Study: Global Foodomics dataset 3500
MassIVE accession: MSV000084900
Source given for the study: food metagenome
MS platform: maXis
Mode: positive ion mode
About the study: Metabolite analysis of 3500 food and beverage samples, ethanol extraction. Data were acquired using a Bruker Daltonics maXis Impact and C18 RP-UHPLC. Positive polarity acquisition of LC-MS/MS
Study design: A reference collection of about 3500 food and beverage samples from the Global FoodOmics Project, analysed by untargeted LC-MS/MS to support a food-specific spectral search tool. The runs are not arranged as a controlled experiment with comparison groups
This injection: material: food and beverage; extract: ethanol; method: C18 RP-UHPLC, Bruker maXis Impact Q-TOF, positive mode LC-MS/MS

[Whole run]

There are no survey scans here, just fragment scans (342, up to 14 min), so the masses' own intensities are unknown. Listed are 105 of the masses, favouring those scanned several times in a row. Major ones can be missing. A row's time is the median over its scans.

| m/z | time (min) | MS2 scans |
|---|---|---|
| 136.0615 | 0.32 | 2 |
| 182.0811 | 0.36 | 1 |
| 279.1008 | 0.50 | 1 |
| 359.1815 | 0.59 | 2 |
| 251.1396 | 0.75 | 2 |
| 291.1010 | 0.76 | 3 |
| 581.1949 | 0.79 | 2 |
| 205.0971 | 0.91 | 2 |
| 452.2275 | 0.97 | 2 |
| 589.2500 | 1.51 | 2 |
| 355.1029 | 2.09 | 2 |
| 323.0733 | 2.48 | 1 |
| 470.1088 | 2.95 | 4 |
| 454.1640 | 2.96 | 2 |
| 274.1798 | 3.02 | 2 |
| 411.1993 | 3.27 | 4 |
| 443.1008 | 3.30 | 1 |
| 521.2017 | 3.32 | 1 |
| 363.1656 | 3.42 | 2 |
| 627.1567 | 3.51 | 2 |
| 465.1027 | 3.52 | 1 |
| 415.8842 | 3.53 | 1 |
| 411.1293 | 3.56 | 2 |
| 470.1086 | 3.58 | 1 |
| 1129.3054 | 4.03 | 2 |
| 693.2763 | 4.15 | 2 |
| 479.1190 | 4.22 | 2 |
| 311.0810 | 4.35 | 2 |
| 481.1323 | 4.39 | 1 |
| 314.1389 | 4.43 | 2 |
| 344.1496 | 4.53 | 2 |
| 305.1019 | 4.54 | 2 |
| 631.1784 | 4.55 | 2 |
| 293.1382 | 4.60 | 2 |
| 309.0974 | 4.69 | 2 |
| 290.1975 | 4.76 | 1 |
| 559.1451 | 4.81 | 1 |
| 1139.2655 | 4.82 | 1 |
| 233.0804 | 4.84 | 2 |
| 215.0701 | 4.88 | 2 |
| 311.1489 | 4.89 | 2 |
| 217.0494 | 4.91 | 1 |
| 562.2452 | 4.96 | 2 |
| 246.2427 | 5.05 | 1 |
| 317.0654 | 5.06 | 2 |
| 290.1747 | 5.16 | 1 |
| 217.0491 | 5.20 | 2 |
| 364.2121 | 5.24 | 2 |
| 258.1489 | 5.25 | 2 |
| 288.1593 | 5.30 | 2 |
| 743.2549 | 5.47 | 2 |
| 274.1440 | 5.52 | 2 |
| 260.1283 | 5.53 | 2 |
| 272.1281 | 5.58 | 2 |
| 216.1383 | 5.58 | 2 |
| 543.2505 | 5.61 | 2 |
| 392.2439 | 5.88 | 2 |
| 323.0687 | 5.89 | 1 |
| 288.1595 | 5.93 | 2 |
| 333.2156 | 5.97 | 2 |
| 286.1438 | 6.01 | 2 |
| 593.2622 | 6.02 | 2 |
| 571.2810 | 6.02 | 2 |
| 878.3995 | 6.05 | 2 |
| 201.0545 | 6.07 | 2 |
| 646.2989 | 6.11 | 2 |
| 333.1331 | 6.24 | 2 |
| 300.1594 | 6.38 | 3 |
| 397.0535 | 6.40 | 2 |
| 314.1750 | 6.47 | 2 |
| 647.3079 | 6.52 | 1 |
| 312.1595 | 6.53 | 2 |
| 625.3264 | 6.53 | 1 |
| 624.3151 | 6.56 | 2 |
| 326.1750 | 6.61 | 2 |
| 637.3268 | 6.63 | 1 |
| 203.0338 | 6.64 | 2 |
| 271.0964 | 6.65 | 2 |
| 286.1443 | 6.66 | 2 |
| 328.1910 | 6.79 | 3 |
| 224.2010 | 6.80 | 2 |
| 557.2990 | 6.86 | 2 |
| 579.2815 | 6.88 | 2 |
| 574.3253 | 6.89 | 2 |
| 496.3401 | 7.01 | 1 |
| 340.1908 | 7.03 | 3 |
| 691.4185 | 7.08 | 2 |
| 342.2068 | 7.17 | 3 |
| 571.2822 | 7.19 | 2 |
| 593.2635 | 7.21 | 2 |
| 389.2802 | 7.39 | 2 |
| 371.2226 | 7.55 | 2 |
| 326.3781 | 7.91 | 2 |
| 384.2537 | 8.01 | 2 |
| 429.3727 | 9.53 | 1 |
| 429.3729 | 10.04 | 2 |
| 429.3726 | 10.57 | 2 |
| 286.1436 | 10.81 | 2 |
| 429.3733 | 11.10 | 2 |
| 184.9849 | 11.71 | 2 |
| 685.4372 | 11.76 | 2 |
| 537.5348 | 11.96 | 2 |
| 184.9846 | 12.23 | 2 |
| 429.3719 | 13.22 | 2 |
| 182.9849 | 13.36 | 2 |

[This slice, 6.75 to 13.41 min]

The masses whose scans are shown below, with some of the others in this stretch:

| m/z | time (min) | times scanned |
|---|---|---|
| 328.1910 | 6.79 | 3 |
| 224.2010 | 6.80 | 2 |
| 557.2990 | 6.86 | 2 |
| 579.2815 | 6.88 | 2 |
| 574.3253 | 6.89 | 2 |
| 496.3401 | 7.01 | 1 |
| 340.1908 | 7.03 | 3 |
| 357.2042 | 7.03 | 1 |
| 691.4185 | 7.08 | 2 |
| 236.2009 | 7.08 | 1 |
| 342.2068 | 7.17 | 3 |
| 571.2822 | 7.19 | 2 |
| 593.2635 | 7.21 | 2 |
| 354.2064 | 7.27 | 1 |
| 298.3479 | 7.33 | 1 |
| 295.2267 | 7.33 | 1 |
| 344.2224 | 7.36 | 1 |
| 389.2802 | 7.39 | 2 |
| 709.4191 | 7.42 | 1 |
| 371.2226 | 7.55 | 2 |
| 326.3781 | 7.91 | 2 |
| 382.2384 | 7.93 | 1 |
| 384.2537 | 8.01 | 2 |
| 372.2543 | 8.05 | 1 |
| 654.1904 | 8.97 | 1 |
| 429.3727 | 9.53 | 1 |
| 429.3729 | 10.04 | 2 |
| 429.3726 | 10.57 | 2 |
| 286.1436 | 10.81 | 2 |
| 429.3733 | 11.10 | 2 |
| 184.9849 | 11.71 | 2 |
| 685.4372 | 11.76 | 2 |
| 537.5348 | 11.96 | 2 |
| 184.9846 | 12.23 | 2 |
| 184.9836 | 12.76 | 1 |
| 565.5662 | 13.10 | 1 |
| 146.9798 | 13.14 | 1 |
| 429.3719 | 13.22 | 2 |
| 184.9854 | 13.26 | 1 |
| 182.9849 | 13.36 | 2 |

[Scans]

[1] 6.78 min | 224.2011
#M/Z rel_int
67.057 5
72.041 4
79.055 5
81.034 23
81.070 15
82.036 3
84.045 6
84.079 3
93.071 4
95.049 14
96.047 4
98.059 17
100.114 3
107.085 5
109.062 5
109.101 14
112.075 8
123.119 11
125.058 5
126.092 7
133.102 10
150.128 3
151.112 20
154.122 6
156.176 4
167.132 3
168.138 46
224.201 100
Precursor loses C4H8 to 168.138. Likely the lipid FA 10:2 amide of isobutylamine (C14H25NO, [M+H]+).

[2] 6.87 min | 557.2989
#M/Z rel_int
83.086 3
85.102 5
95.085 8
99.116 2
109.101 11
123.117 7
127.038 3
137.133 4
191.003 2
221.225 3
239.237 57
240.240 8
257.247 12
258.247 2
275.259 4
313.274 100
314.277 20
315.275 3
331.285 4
A weak lead: SQMG 16:0, C25H48O11S, [M+H]+.

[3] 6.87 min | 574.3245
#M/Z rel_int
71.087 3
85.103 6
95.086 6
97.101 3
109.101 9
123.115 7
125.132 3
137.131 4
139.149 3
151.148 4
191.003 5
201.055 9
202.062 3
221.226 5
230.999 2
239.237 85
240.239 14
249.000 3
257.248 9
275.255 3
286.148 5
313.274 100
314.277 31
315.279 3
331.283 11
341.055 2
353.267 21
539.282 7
Appears at about the same time as scan 2, and the two masses fit one molecule, C25H48O11S, as [M+H]+ there and [M+NH4]+ here. A weak lead: SQMG 16:0, C25H48O11S, [M+NH4]+.

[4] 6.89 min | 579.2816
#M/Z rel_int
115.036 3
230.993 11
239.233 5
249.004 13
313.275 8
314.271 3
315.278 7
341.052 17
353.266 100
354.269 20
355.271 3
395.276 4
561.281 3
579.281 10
Elutes with scan 2, and the two masses fit one molecule, C25H48O11S, as [M+H]+ there and [M+Na]+ here. Likely the lipid SQMG 16:0 (C25H48O11S, [M+Na]+).

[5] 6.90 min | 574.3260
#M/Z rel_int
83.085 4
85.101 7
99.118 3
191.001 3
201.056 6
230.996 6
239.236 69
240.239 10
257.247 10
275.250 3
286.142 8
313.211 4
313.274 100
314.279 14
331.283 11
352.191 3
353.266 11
Comes out with scan 4, and together they fit one molecule, C25H48O11S, as [M+Na]+ there and [M+NH4]+ here. A weak lead: SQMG 16:0, C25H48O11S, [M+NH4]+.

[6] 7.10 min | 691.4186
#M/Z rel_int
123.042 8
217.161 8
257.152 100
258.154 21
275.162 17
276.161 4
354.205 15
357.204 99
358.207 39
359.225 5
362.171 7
Tentative composition C40H60NaO8+. Likely class: Prenol lipids.

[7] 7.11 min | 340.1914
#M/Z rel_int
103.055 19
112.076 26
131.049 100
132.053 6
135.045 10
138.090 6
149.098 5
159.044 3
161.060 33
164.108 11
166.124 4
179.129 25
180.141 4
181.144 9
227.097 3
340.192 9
Tentative composition C21H26NO3+. A better scan would help confirm this.

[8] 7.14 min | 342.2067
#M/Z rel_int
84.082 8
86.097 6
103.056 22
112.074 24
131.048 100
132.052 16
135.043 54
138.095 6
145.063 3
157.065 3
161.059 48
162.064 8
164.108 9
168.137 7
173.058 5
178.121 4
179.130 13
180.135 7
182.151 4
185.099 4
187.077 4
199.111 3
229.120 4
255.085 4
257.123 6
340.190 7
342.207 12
The ion is C21H28NO3+. Likely class: Benzodioxoles. A better scan would help confirm this.

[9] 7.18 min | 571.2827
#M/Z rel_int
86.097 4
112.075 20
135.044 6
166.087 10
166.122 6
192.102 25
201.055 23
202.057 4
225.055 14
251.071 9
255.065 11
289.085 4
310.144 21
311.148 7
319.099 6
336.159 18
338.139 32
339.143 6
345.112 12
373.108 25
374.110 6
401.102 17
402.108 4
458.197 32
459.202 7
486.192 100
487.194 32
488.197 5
[M+H]+ of C34H38N2O6; a weak lead is O=C(C1C=CC(c2ccc3c(c2)OCO3)C(C=Cc2ccc3c(c2)OCO3)C1C(=O)N1CCCCC1)N1CCCCC1 or something close to it. Likely class: Benzodioxoles.
Candidates for C34H38N2O6 [M+H]+, with the chance of each: O=C(C1C=CC(c2ccc3c(c2)OCO3)C(C=Cc2ccc3c(c2)OCO3)C1C(=O)N1CCCCC1)N1CCCCC1 0.29; O=C(C1C=CC(c2ccc3c(c2)OCO3)C(C(=O)N2CCCCC2)C1C=Cc1ccc2c(c1)OCO2)N1CCCCC1 0.13; Pipercyclobutanamide A(rel), O=C(C=CC1C(C=Cc2ccc3c(c2)OCO3)C(C(=O)N2CCCCC2)C1c1ccc2c(c1)OCO2)N1CCCCC1 0.05; O=C(C=CC1C(c2ccc3c(c2)OCO3)C=CC(C(=O)N2CCCCC2)C1c1ccc2c(c1)OCO2)N1CCCCC1 0.05; O=C(C1C(C=Cc2ccc3c(c2)OCO3)C(C=Cc2ccc3c(c2)OCO3)C1C(=O)N1CCCCC1)N1CCCCC1 0.03; other 0.45

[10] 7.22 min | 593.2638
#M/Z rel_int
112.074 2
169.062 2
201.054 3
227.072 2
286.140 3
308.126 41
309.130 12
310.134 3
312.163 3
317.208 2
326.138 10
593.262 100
Appears at about the same time as scan 9, and together they fit one molecule, C34H38N2O6, as [M+H]+ there and [M+Na]+ here. The ion is then C34H38N2NaO6+.

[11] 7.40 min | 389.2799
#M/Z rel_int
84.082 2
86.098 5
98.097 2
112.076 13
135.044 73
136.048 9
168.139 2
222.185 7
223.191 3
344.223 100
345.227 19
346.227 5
Likely formula C23H33NO3 ([M+NH4]+, ion C23H37N2O3+).

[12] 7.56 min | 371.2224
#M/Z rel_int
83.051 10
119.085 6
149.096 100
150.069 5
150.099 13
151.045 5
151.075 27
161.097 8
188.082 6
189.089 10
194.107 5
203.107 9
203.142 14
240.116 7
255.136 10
Tentative composition C23H31O4+.

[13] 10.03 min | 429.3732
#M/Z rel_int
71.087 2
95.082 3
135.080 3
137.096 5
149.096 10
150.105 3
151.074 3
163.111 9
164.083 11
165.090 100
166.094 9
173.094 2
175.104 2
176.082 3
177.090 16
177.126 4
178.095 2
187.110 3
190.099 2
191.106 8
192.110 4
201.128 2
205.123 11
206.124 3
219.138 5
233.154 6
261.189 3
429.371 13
Likely formula C29H48O2 ([M+H]+, ion C29H49O2+). Likely class: Prenol lipids.

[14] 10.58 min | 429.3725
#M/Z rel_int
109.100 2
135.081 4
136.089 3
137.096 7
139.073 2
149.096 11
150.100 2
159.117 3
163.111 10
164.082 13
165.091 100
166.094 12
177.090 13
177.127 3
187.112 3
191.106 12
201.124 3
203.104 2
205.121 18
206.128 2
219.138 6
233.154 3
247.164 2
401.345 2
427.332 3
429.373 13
Likely formula C29H48O2 ([M+H]+, ion C29H49O2+). Likely class: Prenol lipids.

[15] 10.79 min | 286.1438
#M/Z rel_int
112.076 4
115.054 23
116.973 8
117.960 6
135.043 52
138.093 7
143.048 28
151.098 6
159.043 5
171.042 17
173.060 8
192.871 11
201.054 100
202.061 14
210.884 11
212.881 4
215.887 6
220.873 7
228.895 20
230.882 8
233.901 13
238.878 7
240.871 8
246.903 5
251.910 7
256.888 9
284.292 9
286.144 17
The ion is C17H20NO3+. Likely class: Benzodioxoles. A better scan would help confirm this.

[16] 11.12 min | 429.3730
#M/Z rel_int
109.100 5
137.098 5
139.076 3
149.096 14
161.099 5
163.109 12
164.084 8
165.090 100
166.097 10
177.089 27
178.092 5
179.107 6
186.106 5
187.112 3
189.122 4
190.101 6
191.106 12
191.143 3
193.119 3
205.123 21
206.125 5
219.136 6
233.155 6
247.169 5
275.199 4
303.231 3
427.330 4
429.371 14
The ion is C29H49O2+. A better scan would help confirm this.

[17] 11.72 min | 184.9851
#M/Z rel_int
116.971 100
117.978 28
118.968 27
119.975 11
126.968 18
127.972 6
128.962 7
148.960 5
Reads as inorganic or metal-containing ion.

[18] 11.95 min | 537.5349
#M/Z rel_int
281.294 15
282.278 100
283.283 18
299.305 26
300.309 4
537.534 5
[M+H]+ of C34H68N2O2; a weak lead is N-[2-(hexadecanoylamino)ethyl]hexadecanamide, CCCCCCCCCCCCCCCC(=O)NCCNC(=O)CCCCCCCCCCCCCCC or something close to it. Likely class: Fatty Acyls.

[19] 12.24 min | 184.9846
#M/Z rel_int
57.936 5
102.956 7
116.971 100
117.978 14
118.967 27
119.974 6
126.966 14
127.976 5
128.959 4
Reads as inorganic or metal-containing ion.

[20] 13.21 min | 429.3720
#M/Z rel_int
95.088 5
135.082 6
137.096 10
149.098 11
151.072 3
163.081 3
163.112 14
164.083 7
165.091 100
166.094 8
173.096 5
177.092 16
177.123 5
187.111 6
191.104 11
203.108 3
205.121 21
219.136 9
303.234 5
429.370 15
The ion is C29H49O2+. Likely class: Prenol lipids. A better scan would help confirm this.
Candidates for C29H48O2 [M+H]+, with the chance of each: Cc1c(C)c2c(c(C)c1O)CCC(C)(C=CCC(C)CCCC(C)CCCC(C)C)O2 0.23; other 0.77

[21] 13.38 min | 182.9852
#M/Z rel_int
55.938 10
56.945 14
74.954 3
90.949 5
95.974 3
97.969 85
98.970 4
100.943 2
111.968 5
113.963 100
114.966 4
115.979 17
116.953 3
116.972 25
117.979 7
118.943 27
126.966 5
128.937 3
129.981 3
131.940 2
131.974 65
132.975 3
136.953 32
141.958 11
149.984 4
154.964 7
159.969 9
Reads as inorganic or metal-containing ion.

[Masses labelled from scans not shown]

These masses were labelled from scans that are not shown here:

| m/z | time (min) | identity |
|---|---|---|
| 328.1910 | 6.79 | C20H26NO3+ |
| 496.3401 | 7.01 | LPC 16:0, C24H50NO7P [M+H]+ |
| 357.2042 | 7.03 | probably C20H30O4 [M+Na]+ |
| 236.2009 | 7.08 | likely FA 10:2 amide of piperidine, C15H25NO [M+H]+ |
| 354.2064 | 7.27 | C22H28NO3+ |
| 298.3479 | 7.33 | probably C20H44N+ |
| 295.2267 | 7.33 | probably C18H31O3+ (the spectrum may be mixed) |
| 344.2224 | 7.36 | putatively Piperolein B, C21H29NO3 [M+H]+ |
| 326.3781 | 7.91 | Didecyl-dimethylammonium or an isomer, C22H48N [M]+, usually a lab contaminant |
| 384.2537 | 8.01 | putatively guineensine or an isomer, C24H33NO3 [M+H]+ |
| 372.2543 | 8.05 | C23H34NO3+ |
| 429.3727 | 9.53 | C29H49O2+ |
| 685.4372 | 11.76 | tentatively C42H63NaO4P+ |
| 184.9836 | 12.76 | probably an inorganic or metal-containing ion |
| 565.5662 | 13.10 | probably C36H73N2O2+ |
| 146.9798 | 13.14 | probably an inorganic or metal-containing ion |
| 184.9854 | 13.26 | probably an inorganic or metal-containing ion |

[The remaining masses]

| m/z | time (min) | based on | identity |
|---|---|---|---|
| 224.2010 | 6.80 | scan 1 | likely FA 10:2 amide of isobutylamine, C14H25NO [M+H]+ |
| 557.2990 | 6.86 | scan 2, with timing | probably [M+H]+ of the molecule that gives 579.2815 (likely SQMG 16:0) |
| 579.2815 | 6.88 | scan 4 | likely SQMG 16:0, C25H48O11S [M+Na]+ |
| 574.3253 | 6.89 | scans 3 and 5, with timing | probably [M+NH4]+ of the molecule that gives 579.2815 (likely SQMG 16:0) |
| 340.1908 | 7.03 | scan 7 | tentatively C21H26NO3+ |
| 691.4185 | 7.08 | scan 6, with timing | probably [2M+Na]+ of the molecule that gives 357.2042 (C20H30O4) |
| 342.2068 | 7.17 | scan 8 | probably C21H28NO3+ |
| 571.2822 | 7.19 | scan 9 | tentatively O=C(C1C=CC(c2ccc3c(c2)OCO3)C(C=Cc2ccc3c(c2)OCO3)C1C(=O)N1CCCCC1)N1CCCCC1 or an isomer, C34H38N2O6 [M+H]+ |
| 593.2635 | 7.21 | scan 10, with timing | probably [M+Na]+ of the molecule that gives 571.2822 (C34H38N2O6) |
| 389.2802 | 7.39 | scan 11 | probably C23H33NO3 [M+NH4]+ |
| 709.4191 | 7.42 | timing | probably [2M+Na]+ of the molecule that gives 344.2224 (putatively Piperolein B) |
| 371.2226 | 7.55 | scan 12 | tentatively C23H31O4+ |
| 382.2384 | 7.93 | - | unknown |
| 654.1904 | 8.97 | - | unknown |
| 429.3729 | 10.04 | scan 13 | probably C29H48O2 [M+H]+ |
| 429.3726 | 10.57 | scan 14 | probably C29H48O2 [M+H]+ |
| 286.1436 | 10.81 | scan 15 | probably C17H20NO3+ |
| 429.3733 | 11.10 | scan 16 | probably C29H49O2+ |
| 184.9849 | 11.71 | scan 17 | probably an inorganic or metal-containing ion |
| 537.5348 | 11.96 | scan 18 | tentatively N-[2-(hexadecanoylamino)ethyl]hexadecanamide or an isomer, C34H68N2O2 [M+H]+, usually a lab contaminant |
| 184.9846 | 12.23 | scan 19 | probably an inorganic or metal-containing ion |
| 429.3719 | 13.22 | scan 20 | probably C29H49O2+ |
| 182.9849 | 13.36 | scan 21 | probably an inorganic or metal-containing ion |

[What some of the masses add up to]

- At 6.88 min, 3 masses probably come from one molecule, likely SQMG 16:0 (C25H48O11S): 579.2815 [M+Na]+, 557.2990 [M+H]+ and 574.3253 [M+NH4]+.
- At 7.03 min, 2 masses probably come from one molecule, C20H30O4: 357.2042 [M+Na]+ and 691.4185 [2M+Na]+.
- At 7.19 min, 2 masses probably come from one molecule, tentatively O=C(C1C=CC(c2ccc3c(c2)OCO3)C(C=Cc2ccc3c(c2)OCO3)C1C(=O)N1CCCCC1)N1CCCCC1 or an isomer (C34H38N2O6): 571.2822 [M+H]+ and 593.2635 [M+Na]+.
- At 7.36 min, 2 masses probably come from one molecule, putatively Piperolein B (C21H29NO3): 344.2224 [M+H]+ and 709.4191 [2M+Na]+.